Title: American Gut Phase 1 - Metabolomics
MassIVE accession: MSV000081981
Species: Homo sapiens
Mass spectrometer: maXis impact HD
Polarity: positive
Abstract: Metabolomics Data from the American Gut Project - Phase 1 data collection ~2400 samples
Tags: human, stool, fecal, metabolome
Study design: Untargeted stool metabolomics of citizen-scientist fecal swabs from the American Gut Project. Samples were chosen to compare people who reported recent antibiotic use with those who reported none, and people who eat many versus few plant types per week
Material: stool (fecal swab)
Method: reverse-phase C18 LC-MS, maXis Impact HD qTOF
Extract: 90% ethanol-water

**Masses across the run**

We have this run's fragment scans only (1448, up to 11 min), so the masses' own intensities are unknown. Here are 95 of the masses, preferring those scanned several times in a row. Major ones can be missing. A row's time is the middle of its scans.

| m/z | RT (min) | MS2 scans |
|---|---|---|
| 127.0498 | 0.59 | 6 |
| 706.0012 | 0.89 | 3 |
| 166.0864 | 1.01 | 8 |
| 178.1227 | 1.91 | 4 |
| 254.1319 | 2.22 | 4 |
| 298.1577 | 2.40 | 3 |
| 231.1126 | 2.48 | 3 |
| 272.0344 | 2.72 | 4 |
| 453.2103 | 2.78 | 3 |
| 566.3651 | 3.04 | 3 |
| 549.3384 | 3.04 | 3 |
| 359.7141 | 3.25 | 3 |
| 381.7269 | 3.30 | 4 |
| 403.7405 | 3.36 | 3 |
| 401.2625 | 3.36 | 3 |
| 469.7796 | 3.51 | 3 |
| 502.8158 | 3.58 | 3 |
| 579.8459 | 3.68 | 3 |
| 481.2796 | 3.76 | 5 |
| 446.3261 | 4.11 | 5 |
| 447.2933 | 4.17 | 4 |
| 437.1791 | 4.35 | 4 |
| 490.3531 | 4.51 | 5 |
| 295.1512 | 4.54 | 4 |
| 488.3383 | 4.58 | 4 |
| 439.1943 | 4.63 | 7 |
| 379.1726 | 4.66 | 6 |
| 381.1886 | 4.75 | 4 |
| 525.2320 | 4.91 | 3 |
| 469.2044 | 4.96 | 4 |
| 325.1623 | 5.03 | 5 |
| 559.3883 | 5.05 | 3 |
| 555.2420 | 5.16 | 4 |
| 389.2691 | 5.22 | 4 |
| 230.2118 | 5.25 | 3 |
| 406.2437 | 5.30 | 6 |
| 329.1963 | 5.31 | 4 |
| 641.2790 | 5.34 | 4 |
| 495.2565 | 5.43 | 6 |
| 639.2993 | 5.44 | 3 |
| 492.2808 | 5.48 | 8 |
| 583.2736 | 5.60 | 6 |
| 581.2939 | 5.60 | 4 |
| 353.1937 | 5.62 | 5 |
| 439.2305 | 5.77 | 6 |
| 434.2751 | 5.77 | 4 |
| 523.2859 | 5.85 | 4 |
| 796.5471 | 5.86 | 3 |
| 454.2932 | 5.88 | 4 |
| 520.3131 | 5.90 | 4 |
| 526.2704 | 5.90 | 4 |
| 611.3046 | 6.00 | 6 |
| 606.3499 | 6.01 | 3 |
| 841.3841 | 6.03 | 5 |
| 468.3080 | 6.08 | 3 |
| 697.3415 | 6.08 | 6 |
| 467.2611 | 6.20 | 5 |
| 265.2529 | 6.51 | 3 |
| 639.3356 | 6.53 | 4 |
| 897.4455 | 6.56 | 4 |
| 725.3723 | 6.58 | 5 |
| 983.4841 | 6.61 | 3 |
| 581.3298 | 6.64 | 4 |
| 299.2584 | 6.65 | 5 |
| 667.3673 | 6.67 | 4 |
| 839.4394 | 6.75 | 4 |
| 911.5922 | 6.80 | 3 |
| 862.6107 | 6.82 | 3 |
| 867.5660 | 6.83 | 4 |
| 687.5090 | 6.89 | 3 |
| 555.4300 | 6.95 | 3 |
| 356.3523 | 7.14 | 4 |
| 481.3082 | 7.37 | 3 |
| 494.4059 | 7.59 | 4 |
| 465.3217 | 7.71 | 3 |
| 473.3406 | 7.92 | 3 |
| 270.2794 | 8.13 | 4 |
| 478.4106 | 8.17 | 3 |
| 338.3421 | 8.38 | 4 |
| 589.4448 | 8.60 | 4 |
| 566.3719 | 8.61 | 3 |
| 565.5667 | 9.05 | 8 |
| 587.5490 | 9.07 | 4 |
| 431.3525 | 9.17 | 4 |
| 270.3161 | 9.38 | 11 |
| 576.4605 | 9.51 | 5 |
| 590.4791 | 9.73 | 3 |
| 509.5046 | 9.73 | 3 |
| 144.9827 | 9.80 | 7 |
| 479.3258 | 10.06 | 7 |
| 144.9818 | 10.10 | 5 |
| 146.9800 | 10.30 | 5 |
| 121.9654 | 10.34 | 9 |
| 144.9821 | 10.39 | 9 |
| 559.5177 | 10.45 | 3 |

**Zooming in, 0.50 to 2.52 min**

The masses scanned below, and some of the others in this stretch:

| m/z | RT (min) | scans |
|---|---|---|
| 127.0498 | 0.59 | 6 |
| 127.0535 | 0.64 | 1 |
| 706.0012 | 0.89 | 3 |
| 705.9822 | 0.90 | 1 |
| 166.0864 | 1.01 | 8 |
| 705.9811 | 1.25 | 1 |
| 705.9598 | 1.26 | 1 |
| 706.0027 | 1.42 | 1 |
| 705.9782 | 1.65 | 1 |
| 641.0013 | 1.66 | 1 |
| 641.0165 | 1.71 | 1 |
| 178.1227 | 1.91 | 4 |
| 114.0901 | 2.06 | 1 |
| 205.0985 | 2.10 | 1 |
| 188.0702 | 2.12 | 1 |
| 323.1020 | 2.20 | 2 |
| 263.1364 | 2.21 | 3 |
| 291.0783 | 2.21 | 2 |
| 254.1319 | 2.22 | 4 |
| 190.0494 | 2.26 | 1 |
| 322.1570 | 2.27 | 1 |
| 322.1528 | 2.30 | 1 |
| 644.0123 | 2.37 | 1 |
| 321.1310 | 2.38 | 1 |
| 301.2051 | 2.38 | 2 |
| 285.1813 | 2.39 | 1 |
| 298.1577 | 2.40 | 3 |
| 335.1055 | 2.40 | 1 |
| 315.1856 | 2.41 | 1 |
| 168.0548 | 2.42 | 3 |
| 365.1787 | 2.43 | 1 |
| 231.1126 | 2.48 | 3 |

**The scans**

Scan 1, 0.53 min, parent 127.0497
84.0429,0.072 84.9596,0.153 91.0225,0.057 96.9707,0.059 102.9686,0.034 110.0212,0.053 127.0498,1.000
Ion formula C5H7N2O2+; adduct and structure open. A better scan would help confirm this.

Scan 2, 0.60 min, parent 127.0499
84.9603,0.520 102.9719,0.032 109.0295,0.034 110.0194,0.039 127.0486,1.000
Ion formula probably C5H7N2O2+. A better scan would help confirm this.

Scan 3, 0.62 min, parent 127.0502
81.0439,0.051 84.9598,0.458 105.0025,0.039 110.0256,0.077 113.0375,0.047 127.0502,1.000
Ion C5H7N2O2+, likely [M+H]+ of C5H6N2O2; structure open.

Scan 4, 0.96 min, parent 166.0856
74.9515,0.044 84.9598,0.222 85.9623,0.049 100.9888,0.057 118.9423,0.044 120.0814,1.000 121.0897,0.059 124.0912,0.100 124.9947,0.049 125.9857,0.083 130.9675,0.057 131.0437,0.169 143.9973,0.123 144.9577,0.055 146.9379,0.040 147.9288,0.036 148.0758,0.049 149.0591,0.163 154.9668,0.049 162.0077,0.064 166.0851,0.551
Ion C9H12NO2+, likely [M+H]+ of C9H11NO2; structure open. Estimated probability 0.92.
Structure candidates for C9H11NO2 [M+H]+, most likely first:
Phenylalanine, NC(Cc1ccccc1)C(=O)O 22%
none of these 78%

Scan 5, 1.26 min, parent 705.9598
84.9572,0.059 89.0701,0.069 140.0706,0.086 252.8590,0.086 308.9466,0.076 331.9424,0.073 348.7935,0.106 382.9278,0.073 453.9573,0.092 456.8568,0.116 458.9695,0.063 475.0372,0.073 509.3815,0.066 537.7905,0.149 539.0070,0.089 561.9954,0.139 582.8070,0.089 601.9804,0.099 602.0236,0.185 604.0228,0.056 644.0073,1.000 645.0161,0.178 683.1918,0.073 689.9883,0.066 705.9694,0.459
Fragments with one fitting formula: 140.0706 C7H10NO2+, 89.0701 C3H9N2O+.

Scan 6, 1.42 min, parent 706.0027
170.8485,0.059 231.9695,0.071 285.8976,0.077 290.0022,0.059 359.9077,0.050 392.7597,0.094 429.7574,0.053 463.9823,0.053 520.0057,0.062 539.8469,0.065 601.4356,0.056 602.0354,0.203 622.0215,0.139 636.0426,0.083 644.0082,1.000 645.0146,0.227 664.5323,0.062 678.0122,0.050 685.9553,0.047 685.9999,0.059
Best formula C20H23ClFNO21 as [M+K]+; not identified further.

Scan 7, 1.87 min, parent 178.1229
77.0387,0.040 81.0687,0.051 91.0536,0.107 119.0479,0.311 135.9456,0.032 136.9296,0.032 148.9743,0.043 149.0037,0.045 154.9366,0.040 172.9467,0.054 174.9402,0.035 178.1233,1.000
Ion formula C11H16NO+; adduct and structure open. A better scan would help confirm this.

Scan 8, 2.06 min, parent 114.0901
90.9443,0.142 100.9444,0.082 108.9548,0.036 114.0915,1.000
Reads as inorganic or metal-containing ion. A better scan would help confirm this. Estimated probability 0.66.

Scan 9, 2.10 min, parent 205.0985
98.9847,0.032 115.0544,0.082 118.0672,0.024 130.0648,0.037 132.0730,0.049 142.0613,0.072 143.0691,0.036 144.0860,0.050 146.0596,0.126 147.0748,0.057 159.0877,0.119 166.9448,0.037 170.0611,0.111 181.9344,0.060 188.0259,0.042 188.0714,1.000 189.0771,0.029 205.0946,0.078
[M+H]+ of C11H12N2O2, probably Tryptophan, NC(Cc1c[nH]c2ccccc12)C(=O)O. A better scan would help confirm this. Estimated probability 0.82.
Structure candidates for C11H12N2O2 [M+H]+, most likely first:
Tryptophan, NC(Cc1c[nH]c2ccccc12)C(=O)O 82%
none of these 18%

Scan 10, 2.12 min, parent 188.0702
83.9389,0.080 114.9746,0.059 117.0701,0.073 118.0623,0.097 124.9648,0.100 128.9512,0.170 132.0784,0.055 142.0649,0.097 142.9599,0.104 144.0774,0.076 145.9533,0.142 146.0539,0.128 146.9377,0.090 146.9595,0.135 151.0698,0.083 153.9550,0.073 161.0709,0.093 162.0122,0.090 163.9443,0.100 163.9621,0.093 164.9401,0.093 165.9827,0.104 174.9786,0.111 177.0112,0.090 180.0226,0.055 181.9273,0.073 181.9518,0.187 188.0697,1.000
Ion formula C11H10NO2+; adduct and structure open. A better scan would help confirm this. Some main peaks are unassigned, so the spectrum may be mixed.

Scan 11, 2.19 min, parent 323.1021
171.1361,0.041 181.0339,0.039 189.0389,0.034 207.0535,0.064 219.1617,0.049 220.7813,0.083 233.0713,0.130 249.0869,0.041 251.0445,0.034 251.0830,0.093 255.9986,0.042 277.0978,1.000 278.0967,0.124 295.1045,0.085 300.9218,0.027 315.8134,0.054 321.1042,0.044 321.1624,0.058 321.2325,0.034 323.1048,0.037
Ion formula probably C18H15N2O4+. A better scan would help confirm this. Estimated probability 0.79.

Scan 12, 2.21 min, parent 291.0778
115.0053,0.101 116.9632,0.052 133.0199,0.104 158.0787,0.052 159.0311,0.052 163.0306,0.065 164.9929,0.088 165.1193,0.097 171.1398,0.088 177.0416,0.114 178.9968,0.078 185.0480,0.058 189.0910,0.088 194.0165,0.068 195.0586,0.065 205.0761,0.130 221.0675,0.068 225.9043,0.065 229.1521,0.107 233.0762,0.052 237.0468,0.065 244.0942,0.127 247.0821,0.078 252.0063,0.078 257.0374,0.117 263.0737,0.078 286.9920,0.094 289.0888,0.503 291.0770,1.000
Neutral losses: 3 H2O to 237.0468, C3H2O3 to 205.0761.

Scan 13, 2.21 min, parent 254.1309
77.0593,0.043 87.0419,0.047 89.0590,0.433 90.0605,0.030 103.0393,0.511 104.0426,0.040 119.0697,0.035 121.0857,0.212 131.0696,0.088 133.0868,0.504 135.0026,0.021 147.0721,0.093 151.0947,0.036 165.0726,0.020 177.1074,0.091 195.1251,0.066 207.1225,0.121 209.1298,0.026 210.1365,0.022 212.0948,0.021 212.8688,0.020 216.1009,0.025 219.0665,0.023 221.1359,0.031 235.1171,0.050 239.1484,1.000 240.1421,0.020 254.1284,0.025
Unassigned.

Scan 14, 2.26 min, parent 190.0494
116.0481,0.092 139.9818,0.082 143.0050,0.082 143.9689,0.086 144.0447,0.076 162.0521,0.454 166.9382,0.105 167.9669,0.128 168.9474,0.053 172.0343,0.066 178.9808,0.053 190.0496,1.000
Ion C10H8NO3+, likely [M+H]+ of C10H7NO3; structure open.

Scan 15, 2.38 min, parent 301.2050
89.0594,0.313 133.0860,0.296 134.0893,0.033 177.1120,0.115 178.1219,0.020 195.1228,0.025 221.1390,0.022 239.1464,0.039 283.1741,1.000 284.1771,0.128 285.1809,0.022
Fragments with one fitting formula: 89.0594 C4H9O2+.

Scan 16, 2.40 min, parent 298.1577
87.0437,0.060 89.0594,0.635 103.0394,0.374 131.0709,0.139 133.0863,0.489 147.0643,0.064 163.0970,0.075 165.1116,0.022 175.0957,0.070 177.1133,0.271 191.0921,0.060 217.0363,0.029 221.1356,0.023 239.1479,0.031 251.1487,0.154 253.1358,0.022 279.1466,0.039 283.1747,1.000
Fragments with one fitting formula: 89.0594 C4H9O2+, 87.0437 C4H7O2+.

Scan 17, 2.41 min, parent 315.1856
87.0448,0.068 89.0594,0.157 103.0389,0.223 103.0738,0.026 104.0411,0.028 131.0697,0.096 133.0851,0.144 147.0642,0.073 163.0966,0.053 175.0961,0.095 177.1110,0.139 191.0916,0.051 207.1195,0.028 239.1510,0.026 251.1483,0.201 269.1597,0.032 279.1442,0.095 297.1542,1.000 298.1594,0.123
Likely magnesium adduct ion: MgC15H31O3S+. Estimated probability 0.50.

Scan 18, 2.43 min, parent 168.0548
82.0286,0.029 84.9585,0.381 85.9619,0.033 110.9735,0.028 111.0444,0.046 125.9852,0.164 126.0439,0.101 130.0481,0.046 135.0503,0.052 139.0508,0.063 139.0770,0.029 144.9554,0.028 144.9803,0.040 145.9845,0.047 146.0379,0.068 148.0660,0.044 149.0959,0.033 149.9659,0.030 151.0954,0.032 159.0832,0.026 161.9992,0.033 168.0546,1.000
Neutral losses: C2H2O to 126.0439. Fragments with one fitting formula: 111.0444 C6H7O2+.

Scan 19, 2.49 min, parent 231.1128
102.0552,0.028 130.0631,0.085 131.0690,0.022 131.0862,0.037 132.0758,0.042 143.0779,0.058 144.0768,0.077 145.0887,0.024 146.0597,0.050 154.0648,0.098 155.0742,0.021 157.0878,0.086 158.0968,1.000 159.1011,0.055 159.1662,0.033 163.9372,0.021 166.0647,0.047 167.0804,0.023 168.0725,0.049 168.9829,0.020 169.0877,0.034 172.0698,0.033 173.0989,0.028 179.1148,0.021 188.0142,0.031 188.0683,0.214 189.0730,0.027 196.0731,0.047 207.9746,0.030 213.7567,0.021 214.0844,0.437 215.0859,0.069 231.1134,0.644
[M+H]+ of C13H14N2O2, probably Tetrahydroharman-3-carboxylic acid, CC1NC(C(=O)O)Cc2c1[nH]c1ccccc21. Estimated probability 0.77. Class: Harmala alkaloids. A better scan would help confirm this.
Structure candidates for C13H14N2O2 [M+H]+, most likely first:
Tetrahydroharman-3-carboxylic acid, CC1NC(C(=O)O)Cc2c1[nH]c1ccccc21 77%
none of these 23%

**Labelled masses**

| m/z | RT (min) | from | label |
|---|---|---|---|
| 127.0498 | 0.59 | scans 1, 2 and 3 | probably C5H6N2O2 [M+H]+ |
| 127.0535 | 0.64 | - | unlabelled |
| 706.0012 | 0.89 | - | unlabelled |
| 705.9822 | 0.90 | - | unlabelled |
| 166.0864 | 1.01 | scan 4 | probably C9H11NO2 [M+H]+ |
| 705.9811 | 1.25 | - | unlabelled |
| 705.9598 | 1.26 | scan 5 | unlabelled |
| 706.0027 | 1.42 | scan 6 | probably C20H23ClFNO21 [M+K]+ |
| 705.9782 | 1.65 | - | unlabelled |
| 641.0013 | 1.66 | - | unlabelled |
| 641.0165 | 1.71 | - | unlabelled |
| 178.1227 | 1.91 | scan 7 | probably C11H16NO+ |
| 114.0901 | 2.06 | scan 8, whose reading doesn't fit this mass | unlabelled |
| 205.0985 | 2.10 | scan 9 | likely Tryptophan, C11H12N2O2 [M+H]+ |
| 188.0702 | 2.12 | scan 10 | probably C11H10NO2+ (the spectrum may be mixed) |
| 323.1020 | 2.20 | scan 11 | tentatively C18H15N2O4+ |
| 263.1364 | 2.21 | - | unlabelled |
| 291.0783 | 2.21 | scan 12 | unlabelled |
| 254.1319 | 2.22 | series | likely an ethoxylated polymer, in a series 44.026 Da apart in neutral mass |
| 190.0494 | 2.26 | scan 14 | probably C10H7NO3 [M+H]+ |
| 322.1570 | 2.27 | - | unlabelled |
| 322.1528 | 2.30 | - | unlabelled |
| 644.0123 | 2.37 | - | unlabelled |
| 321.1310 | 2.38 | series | likely an ethoxylated polymer, in a series 44.026 Da apart in neutral mass |
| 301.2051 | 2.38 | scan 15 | unlabelled |
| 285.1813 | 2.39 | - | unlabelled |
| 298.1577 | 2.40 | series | likely an ethoxylated polymer, in a series 44.026 Da apart in neutral mass |
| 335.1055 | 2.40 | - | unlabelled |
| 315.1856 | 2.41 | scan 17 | probably a magnesium adduct ion, in a PEG-type series, so probably a contaminant |
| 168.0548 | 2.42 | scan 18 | unlabelled |
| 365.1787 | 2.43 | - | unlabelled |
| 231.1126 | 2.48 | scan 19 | likely Tetrahydroharman-3-carboxylic acid, C13H14N2O2 [M+H]+ |